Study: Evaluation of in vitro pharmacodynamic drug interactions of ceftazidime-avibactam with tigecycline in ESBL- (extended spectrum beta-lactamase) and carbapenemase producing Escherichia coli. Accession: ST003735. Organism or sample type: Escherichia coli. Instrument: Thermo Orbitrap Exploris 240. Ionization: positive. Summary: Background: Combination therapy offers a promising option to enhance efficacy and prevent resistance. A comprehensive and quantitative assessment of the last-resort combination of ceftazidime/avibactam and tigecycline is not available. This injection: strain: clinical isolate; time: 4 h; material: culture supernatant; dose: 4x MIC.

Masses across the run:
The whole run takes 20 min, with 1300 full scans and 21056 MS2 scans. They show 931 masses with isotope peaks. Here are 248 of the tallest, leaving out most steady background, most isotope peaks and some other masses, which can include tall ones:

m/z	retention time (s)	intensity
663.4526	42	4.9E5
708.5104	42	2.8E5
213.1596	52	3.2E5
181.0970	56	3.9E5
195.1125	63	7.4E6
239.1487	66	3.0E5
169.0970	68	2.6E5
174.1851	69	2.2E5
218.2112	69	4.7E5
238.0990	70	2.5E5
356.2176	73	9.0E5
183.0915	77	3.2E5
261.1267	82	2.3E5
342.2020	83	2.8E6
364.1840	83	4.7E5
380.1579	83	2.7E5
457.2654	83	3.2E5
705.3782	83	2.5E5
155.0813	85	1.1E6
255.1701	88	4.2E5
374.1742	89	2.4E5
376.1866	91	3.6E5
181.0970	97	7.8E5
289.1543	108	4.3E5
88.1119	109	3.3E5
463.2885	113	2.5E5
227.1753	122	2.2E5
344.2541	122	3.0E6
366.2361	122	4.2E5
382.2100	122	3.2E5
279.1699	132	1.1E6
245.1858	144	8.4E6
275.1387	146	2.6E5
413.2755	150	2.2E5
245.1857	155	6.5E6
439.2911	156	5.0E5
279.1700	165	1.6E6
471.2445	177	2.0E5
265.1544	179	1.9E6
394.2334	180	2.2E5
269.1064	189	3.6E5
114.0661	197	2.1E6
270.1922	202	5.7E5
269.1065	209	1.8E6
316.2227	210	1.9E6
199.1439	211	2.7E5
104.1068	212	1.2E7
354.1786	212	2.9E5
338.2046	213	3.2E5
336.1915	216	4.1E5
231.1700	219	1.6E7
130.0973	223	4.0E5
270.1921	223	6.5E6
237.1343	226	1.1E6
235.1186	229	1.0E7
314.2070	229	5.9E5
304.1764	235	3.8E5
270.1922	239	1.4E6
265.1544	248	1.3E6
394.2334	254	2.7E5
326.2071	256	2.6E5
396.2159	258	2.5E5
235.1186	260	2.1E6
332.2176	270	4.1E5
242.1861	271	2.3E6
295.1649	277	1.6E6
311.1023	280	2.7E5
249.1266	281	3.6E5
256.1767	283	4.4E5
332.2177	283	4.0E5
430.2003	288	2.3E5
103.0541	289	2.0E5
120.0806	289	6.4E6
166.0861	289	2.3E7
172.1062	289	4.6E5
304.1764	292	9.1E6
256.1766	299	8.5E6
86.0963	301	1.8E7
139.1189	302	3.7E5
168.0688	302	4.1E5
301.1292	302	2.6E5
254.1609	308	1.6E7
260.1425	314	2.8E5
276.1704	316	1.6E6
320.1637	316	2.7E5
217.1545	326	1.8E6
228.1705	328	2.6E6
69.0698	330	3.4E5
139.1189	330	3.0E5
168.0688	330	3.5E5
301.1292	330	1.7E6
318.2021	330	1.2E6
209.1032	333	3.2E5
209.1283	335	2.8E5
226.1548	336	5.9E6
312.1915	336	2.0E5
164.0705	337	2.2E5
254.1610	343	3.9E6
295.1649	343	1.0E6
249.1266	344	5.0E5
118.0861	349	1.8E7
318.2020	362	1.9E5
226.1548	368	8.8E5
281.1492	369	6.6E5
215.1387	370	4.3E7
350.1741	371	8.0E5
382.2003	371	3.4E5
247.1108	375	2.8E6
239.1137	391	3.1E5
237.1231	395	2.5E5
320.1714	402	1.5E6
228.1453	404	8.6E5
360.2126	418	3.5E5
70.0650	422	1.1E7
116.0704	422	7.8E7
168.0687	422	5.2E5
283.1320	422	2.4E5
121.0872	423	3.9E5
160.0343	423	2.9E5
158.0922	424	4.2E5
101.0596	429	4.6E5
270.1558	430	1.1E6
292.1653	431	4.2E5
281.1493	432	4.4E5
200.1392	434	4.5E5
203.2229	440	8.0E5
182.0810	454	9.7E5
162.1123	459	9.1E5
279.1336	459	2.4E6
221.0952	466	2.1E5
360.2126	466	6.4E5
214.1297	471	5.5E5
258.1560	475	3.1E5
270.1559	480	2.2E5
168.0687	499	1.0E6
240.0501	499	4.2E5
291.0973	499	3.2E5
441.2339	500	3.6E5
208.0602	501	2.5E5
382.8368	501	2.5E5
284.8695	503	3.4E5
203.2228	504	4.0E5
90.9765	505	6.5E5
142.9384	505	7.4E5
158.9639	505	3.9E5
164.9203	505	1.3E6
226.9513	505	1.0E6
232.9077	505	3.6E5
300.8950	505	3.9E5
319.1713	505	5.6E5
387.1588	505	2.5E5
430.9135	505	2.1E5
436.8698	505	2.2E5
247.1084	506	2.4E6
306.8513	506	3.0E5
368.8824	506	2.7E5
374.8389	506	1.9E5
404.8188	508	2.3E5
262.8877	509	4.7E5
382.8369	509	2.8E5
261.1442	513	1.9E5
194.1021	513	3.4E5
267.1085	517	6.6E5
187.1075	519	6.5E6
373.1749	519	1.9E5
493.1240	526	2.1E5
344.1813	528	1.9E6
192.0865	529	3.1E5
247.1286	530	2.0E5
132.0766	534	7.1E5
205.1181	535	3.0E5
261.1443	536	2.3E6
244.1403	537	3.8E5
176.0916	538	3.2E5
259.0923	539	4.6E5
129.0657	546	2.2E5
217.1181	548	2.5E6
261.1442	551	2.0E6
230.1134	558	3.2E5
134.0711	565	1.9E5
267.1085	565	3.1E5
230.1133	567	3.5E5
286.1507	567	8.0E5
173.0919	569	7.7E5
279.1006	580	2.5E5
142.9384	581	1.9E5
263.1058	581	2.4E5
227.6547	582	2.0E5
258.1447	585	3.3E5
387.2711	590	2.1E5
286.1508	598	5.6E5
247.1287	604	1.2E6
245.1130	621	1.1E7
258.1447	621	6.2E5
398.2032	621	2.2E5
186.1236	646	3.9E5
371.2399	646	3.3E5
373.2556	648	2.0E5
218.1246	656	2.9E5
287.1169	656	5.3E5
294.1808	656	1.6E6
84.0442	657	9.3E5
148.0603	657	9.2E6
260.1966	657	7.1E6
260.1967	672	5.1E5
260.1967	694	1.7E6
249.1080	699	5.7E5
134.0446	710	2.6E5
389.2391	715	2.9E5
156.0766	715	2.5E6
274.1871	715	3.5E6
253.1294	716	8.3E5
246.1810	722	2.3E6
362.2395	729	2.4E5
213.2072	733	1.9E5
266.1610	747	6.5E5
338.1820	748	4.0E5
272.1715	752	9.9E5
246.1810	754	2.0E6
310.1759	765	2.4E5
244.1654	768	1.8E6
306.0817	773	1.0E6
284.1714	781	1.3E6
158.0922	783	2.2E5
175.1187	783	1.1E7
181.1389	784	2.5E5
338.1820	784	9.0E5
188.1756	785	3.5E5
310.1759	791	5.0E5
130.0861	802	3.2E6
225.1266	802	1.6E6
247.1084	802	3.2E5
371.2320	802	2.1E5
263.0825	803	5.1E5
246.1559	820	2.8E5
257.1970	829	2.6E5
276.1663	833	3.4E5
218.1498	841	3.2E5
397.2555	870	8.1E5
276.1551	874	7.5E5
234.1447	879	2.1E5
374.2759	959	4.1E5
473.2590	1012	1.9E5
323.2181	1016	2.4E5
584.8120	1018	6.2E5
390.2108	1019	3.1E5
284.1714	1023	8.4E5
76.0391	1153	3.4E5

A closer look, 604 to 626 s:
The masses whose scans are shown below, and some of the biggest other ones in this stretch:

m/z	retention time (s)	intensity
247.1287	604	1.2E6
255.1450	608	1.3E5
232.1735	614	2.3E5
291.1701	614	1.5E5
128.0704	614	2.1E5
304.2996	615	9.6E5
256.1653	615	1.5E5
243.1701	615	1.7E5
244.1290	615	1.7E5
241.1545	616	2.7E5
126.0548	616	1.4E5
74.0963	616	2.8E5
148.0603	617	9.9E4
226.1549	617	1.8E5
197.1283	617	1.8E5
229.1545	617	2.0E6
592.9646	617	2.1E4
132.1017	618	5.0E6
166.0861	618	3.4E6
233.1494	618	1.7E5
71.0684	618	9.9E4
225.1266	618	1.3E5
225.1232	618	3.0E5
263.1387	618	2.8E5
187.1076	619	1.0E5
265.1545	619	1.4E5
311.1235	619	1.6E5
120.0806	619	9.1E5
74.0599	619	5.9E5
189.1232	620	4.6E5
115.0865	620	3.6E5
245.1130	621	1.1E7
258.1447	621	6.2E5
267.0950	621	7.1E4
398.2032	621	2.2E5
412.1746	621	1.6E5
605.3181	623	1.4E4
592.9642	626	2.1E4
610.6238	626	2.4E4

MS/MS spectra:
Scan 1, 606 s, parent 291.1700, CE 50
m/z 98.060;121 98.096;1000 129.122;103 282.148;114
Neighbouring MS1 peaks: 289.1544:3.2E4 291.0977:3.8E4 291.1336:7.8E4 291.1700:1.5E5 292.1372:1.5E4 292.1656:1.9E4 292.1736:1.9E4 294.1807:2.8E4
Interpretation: C16H23N2O3+; most likely C16H22N2O3 as [M+H]+. No structure assigned. Estimated probability 0.94. Class: Benzene and substituted derivatives.
Peaks: 98.060 C5H8NO+ | 98.096 C6H12N+
Structure candidates for C16H22N2O3 [M+H]+, most likely first: ethyl piperidinoacetylaminobenzoate, CCOC(=O)c1ccc(NC(=O)CN2CCCCC2)cc1 0.38 | something else 0.62

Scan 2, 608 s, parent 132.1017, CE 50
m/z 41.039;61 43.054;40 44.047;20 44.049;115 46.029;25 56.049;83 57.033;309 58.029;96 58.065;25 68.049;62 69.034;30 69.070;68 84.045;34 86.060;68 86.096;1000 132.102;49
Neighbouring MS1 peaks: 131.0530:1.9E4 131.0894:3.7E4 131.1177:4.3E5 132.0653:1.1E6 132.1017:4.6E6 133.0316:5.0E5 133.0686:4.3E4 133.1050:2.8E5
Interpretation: Likely Leucine, CC(C)CC(N)C(=O)O or a close isomer (C6H13NO2, [M+H]+). Estimated probability 0.83.
Peaks: 41.039 C3H5+ (C3H9NO2 lost) | 44.049 C2H6N+ (C4H8O2 lost) | 56.049 C3H6N+ (C3H8O2 lost) | 57.033 C3H5O+ (C3H9NO lost) | 58.029 C2H4NO+ (C4H10O lost) | 68.049 C4H6N+ | 69.070 C5H9+ (CH5NO2 lost) | 86.060 C4H8NO+ (C2H6O lost) | 86.096 C5H12N+ (CH2O2 lost) | 132.102 C6H14NO2+ precursor

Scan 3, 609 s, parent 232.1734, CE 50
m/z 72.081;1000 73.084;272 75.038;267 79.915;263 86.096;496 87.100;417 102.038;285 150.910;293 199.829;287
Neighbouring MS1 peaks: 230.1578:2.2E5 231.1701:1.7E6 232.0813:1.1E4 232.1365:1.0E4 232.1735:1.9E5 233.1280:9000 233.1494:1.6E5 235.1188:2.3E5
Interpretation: The ion is C11H23N2O3+. What was isolated is the M+1 isotope of that ion.

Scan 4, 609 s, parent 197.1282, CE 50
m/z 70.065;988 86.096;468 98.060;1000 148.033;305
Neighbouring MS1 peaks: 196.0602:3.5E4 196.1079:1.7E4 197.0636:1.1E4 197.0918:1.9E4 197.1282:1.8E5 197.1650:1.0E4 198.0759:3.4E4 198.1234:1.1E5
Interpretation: C10H17N2O2+; most likely C10H16N2O2 as [M+H]+. No structure assigned. Estimated probability 0.83.
Peaks: 70.065 C4H8N+ | 86.096 C5H12N+ | 98.060 C5H8NO+ (C5H9NO lost)

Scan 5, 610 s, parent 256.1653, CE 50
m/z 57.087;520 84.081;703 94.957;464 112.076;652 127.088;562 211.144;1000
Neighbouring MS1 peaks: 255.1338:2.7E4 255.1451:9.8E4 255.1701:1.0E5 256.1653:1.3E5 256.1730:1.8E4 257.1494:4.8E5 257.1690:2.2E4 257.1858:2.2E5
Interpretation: Best ion formula, uncertain: C12H22N3O3+. Estimated probability 0.82.
Peaks: 84.081 C5H10N+ | 112.076 C6H10NO+ | 211.144 C11H19N2O2+ (CH3NO lost)

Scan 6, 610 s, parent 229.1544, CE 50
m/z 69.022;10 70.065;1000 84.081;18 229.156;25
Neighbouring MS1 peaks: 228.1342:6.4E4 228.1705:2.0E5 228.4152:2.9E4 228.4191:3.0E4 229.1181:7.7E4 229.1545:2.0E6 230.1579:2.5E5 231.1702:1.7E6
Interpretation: The ion is C11H21N2O3+. Estimated probability 0.91.
Peaks: 70.065 C4H8N+ | 229.156 C11H21N2O3+ precursor

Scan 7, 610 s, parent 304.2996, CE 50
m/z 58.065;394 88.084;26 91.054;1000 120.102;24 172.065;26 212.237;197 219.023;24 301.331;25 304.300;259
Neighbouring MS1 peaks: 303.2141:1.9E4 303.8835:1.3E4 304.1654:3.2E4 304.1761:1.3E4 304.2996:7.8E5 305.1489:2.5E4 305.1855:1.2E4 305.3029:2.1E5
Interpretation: The ion is C21H38N+. Estimated probability 1.00.
Peaks: 58.065 C3H8N+ | 91.054 C7H7+ | 212.237 C14H30N+ (C7H8 lost) | 304.300 C21H38N+ precursor

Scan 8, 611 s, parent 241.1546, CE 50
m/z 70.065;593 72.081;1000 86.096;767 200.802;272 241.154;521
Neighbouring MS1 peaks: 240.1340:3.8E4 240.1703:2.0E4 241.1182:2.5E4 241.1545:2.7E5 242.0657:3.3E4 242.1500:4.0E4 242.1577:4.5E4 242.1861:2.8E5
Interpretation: Best ion formula, uncertain: C12H21N2O3+. Estimated probability 0.89.
Peaks: 70.065 C4H8N+ | 72.081 C4H10N+ | 86.096 C5H12N+ | 241.154 C12H21N2O3+ precursor

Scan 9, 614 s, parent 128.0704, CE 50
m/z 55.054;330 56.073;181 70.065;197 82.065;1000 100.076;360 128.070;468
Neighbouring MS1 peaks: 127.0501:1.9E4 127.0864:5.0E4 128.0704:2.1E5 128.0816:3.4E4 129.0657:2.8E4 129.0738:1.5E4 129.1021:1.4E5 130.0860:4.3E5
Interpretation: The ion is C6H10NO2+. Estimated probability 1.00.
Peaks: 55.054 C4H7+ (C2H3NO2 lost) | 70.065 C4H8N+ (C2H2O2 lost) | 82.065 C5H8N+ (CH2O2 lost) | 100.076 C5H10NO+ (CO lost) | 128.070 C6H10NO2+ precursor

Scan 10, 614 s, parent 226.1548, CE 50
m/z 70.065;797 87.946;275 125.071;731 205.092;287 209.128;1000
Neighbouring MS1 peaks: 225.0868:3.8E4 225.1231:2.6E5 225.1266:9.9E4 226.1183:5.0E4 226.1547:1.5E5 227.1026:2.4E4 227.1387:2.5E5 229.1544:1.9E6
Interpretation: The ion is C11H20N3O2+. Estimated probability 0.93.
Peaks: 70.065 C4H8N+ | 125.071 C6H9N2O+ | 209.128 C11H17N2O2+ (NH3 lost)

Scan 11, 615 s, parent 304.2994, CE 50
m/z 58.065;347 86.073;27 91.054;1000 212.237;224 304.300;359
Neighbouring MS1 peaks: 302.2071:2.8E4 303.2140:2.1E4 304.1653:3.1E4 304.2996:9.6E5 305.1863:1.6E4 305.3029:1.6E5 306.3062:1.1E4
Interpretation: Benzododecinium, CCCCCCCCCCCC[N+](C)(C)Cc1ccccc1 or a close isomer (C21H38N, [M]+). Estimated probability 0.97.
Peaks: 58.065 C3H8N+ | 91.054 C7H7+ | 212.237 C14H30N+ (C7H8 lost) | 304.300 C21H38N+ precursor

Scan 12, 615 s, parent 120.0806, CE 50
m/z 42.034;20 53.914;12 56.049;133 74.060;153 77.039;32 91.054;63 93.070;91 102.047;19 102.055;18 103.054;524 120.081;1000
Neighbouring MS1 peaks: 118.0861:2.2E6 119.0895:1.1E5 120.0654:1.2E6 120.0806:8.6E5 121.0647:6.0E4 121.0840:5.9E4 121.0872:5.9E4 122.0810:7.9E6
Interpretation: The ion is C8H10N+. May be an in-source fragment. Estimated probability 1.00.
Peaks: 56.049 C3H6N+ (C5H4 lost) | 77.039 C6H5+ (C2H5N lost) | 91.054 C7H7+ (CH3N lost) | 93.070 C7H9+ (HCN lost) | 103.054 C8H7+ (NH3 lost) | 120.081 C8H10N+ precursor

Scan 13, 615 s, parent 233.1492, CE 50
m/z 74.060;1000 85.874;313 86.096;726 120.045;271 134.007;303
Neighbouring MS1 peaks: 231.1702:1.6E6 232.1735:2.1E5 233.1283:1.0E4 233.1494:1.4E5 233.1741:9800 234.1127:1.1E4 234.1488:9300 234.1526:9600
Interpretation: The ion is C10H21N2O4+. Estimated probability 0.92.
Peaks: 74.060 C3H8NO+ | 86.096 C5H12N+ | 120.045 C7H6NO+

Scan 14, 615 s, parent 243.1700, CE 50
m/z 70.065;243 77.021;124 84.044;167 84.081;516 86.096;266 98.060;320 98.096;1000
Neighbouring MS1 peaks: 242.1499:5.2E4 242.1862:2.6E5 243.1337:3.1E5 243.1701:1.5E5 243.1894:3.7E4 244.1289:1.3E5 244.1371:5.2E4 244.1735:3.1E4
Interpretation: The ion is C12H23N2O3+. Estimated probability 0.96.
Peaks: 70.065 C4H8N+ | 84.044 C4H6NO+ | 84.081 C5H10N+ | 86.096 C5H12N+ | 98.060 C5H8NO+ | 98.096 C6H12N+

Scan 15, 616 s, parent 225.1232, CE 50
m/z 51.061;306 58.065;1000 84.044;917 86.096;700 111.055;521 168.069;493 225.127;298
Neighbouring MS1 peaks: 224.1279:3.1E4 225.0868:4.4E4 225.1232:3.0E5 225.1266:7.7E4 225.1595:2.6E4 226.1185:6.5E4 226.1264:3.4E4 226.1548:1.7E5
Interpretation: The ion is C11H17N2O3+. Estimated probability 0.99.
Peaks: 58.065 C3H8N+ | 84.044 C4H6NO+ | 86.096 C5H12N+ | 111.055 C5H7N2O+

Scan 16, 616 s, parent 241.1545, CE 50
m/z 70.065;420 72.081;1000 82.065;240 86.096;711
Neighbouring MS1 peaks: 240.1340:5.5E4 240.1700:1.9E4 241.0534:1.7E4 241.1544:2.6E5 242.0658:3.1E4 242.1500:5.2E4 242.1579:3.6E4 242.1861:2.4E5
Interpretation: The ion is C12H21N2O3+. Estimated probability 1.00.
Peaks: 70.065 C4H8N+ | 72.081 C4H10N+ | 82.065 C5H8N+ | 86.096 C5H12N+

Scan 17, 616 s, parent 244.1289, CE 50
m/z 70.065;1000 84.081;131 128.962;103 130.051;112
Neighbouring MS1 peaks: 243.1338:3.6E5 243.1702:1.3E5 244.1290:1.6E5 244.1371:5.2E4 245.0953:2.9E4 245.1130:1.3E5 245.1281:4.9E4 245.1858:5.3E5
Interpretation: Best ion formula, uncertain: C10H18N3O4+. Estimated probability 0.85.
Peaks: 70.065 C4H8N+ | 84.081 C5H10N+ | 130.051 C5H8NO3+
Structure candidates for C10H17N3O4 [M+H]+, most likely first: Prolyl-Gamma-glutamate, NC(CCC(=O)NC(=O)C1CCCN1)C(=O)O 0.09 | Pro-Gln, NC(=O)CCC(NC(=O)C1CCCN1)C(=O)O 0.04 | something else 0.87

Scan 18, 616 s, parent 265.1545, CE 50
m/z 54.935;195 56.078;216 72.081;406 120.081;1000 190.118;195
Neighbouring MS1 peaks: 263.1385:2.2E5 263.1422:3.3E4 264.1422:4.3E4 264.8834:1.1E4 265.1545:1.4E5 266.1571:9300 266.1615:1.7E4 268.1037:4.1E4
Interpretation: Likely Phenylalanylvaline, CC(C)C(NC(=O)C(N)Cc1ccccc1)C(=O)O or a close isomer (C14H20N2O3, [M+H]+). Estimated probability 0.72.
Peaks: 72.081 C4H10N+ | 120.081 C8H10N+
Structure candidates for C14H20N2O3 [M+H]+, most likely first: Phenylalanylvaline, CC(C)C(NC(=O)C(N)Cc1ccccc1)C(=O)O 0.09 | Valylphenylalanine, CC(C)C(N)C(=O)NC(Cc1ccccc1)C(=O)O 0.04 | something else 0.87

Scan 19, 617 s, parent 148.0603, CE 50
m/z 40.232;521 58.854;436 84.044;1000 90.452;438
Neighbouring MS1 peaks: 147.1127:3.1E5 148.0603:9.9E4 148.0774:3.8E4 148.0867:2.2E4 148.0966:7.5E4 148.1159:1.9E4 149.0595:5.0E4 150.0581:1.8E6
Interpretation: The ion is C5H10NO4+. This scan alone may not settle the call. Some main peaks are unassigned, so the spectrum may be mixed. The spectrum may be mixed.

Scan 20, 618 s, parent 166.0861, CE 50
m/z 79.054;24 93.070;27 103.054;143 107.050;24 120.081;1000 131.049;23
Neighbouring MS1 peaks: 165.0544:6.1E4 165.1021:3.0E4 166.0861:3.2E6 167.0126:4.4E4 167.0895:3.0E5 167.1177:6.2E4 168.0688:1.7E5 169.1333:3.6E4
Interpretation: Phenylalanine, C9H11NO2, [M+H]+, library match (level 2). SMILES NC(Cc1ccccc1)C(=O)O.
Peaks: 79.054 C6H7+ (C3H5NO2 lost) | 93.070 C7H9+ (C2H3NO2 lost) | 103.054 C8H7+ (CH5NO2 lost) | 107.050 C7H7O+ (C2H5NO lost) | 120.081 C8H10N+ (CH2O2 lost) | 131.049 C9H7O+ (H2O + NH3 lost)

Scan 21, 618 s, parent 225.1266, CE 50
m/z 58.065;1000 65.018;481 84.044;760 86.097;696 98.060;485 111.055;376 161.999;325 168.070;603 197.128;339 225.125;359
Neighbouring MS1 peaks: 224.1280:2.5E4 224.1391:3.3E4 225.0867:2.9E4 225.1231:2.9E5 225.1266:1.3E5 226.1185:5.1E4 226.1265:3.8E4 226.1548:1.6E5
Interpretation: Best ion formula, uncertain: C8H21N2O3S+. The call may need more than this one scan. Estimated probability 0.84. The spectrum may be mixed.
Peaks: 58.065 C3H8N+ | 84.044 C4H6NO+ | 86.097 C5H12N+ | 98.060 C5H8NO+ | 111.055 C5H7N2O+ | 168.070 C5H14NO3S+ (C3H7N lost) | 225.125 C8H21N2O3S+ precursor

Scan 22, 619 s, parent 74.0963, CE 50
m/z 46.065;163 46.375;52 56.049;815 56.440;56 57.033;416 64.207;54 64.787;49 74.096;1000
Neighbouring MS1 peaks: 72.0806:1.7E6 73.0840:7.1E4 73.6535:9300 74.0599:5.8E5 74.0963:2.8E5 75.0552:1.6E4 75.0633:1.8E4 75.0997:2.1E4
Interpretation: C4H12N+; most likely C4H11N as [M+H]+. No structure assigned. The spectrum may be mixed.

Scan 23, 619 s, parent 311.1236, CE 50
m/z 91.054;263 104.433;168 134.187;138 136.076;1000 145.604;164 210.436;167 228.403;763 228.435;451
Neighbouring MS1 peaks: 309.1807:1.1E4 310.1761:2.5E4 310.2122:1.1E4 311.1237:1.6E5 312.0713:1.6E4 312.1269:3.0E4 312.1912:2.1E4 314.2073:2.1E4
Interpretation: Best ion formula, uncertain: C14H19N2O6+. Some main peaks are unassigned, so the spectrum may be mixed.

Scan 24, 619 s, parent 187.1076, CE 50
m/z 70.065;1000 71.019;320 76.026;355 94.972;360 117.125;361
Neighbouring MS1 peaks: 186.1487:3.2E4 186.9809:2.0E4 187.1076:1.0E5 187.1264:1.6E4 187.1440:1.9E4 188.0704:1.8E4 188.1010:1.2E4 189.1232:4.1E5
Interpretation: C8H15N2O3+; most likely C8H14N2O3 as [M+H]+. No structure assigned. Estimated probability 0.73. Class: Carboxylic acids and derivatives.
Peaks: 70.065 C4H8N+
Structure candidates for C8H14N2O3 [M+H]+, most likely first: Alanyl-proline, CC(N)C(=O)N1CCCC1C(=O)O 0.25 | Methyl prolylglycinate, COC(=O)CNC(=O)C1CCCN1 0.04 | something else 0.71

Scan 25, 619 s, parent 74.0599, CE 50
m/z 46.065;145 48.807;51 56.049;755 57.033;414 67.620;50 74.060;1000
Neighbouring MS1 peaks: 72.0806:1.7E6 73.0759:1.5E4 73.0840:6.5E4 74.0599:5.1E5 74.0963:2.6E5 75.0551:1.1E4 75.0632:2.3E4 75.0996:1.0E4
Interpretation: C3H8NO+; most likely C3H7NO as [M+H]+. No structure assigned. Estimated probability 0.89.
Peaks: 46.065 C2H8N+ (CO lost) | 56.049 C3H6N+ (H2O lost) | 57.033 C3H5O+ (NH3 lost) | 74.060 C3H8NO+ precursor
Structure candidates for C3H7NO [M+H]+, most likely first: Aminoacetone, CC(=O)CN 0.39 | Propanamide, CCC(N)=O 0.09 | 2-aminoprop-2-en-1-ol, C=C(N)CO 0.03 | something else 0.49

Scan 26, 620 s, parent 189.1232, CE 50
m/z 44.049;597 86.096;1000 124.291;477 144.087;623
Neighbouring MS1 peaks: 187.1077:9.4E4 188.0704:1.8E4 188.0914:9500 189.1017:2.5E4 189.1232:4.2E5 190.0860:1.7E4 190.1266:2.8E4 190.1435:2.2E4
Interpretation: C8H17N2O3+; most likely C8H16N2O3 as [M+H]+. No structure assigned. Estimated probability 0.73.
Peaks: 44.049 C2H6N+ | 86.096 C5H12N+

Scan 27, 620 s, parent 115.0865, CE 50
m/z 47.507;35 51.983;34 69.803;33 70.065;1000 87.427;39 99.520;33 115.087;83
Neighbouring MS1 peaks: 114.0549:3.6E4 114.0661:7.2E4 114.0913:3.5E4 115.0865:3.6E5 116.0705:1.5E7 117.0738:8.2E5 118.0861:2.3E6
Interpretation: C5H11N2O+; most likely C5H10N2O as [M+H]+. No structure assigned. Estimated probability 0.79. Class: Carboxylic acids and derivatives. This scan alone may not settle the call.
Peaks: 70.065 C4H8N+ (CH3NO lost) | 115.087 C5H11N2O+ precursor
Structure candidates for C5H10N2O [M+H]+, most likely first: prolinamide, NC(=O)C1CCCN1 0.29 | 3-aminopiperidin-2-one, NC1CCCNC1=O 0.03 | something else 0.68

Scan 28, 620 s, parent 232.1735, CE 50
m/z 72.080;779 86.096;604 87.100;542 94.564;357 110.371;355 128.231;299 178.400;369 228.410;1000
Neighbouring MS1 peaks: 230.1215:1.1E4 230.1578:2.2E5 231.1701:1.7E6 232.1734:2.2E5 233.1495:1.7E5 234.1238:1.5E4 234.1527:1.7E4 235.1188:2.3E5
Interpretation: The ion is C11H23N2O3+. What was isolated is the M+1 isotope of that ion.

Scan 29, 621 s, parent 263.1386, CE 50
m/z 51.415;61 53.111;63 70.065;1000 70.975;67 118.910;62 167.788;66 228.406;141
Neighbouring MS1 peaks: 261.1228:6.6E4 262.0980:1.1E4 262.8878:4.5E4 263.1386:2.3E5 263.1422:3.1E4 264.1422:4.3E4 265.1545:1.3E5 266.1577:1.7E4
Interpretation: Best ion formula, uncertain: C14H19N2O3+. Estimated probability 0.64.
Peaks: 70.065 C4H8N+
Structure candidates for C14H18N2O3 [M+H]+, most likely first: Prolylyphenylalanine, O=C(O)C(Cc1ccccc1)NC(=O)C1CCCN1 0.16 | something else 0.84

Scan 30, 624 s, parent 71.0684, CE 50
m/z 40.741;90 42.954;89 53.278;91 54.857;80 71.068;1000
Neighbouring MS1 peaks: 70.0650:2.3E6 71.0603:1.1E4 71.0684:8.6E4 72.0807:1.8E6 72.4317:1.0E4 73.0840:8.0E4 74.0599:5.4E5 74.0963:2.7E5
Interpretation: The ion is C4H8N+. What was isolated is the M+1 isotope of that ion.

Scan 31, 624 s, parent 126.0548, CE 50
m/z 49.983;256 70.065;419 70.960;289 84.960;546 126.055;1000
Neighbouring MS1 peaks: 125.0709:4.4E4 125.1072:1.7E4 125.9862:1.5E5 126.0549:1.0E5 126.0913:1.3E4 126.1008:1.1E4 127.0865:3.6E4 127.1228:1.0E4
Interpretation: Best ion formula, uncertain: C6H8NO2+. The spectrum may be mixed.

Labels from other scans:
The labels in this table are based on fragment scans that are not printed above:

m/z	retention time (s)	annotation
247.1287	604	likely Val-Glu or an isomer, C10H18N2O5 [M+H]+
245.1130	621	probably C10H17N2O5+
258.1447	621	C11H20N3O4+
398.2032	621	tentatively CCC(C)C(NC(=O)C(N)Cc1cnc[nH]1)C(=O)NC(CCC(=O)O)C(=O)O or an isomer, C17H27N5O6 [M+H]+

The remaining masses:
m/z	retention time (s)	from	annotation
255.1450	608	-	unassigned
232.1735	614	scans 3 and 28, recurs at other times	perhaps an isotope peak of C11H23N2O3+ (perhaps background, or a peak's tail)
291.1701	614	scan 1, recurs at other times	probably C16H22N2O3 [M+H]+ (perhaps background, or a peak's tail)
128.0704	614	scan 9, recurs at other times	C6H10NO2+ (perhaps background, or a peak's tail)
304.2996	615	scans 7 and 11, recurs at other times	Benzododecinium or an isomer, C21H38N [M]+, usually a lab contaminant (perhaps background, or a peak's tail)
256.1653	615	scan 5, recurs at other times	tentatively C12H22N3O3+ (perhaps background, or a peak's tail)
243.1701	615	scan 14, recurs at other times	C12H23N2O3+ (perhaps background, or a peak's tail)
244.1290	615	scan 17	tentatively C10H18N3O4+
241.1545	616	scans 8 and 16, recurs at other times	tentatively C12H21N2O3+ (perhaps background, or a peak's tail)
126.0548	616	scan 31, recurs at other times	tentatively C6H8NO2+ (the spectrum may be mixed) (perhaps background, or a peak's tail)
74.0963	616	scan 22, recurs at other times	probably C4H11N [M+H]+ (the spectrum may be mixed) (perhaps background, or a peak's tail)
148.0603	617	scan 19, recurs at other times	probably C5H10NO4+ (the spectrum may be mixed) (perhaps background, or a peak's tail)
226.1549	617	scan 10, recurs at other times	C11H20N3O2+ (perhaps background, or a peak's tail)
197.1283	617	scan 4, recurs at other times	probably C10H16N2O2 [M+H]+ (perhaps background, or a peak's tail)
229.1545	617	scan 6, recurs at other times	C11H21N2O3+ (perhaps background, or a peak's tail)
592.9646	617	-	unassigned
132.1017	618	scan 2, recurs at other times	likely Leucine or an isomer, C6H13NO2 [M+H]+ (perhaps background, or a peak's tail)
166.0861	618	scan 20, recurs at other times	putatively Phenylalanine, C9H11NO2 [M+H]+ (perhaps background, or a peak's tail)
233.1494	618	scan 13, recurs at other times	C10H21N2O4+ (perhaps background, or a peak's tail)
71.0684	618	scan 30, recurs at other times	perhaps an isotope peak of C4H8N+ (perhaps background, or a peak's tail)
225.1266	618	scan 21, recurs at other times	tentatively C8H21N2O3S+ (the spectrum may be mixed) (perhaps background, or a peak's tail)
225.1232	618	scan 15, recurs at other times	C11H17N2O3+ (perhaps background, or a peak's tail)
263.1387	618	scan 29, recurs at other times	tentatively C14H19N2O3+ (perhaps background, or a peak's tail)
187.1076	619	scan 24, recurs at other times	probably C8H14N2O3 [M+H]+ (perhaps background, or a peak's tail)
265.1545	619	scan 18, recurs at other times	likely Phenylalanylvaline or an isomer, C14H20N2O3 [M+H]+ (perhaps background, or a peak's tail)
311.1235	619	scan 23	tentatively C14H19N2O6+ (the spectrum may be mixed)
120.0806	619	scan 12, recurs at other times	C8H10N+ (perhaps background, or a peak's tail)
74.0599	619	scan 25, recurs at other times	probably C3H7NO [M+H]+ (perhaps background, or a peak's tail)
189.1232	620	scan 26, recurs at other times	probably C8H16N2O3 [M+H]+ (perhaps background, or a peak's tail)
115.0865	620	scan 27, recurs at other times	probably C5H10N2O [M+H]+ (perhaps background, or a peak's tail)
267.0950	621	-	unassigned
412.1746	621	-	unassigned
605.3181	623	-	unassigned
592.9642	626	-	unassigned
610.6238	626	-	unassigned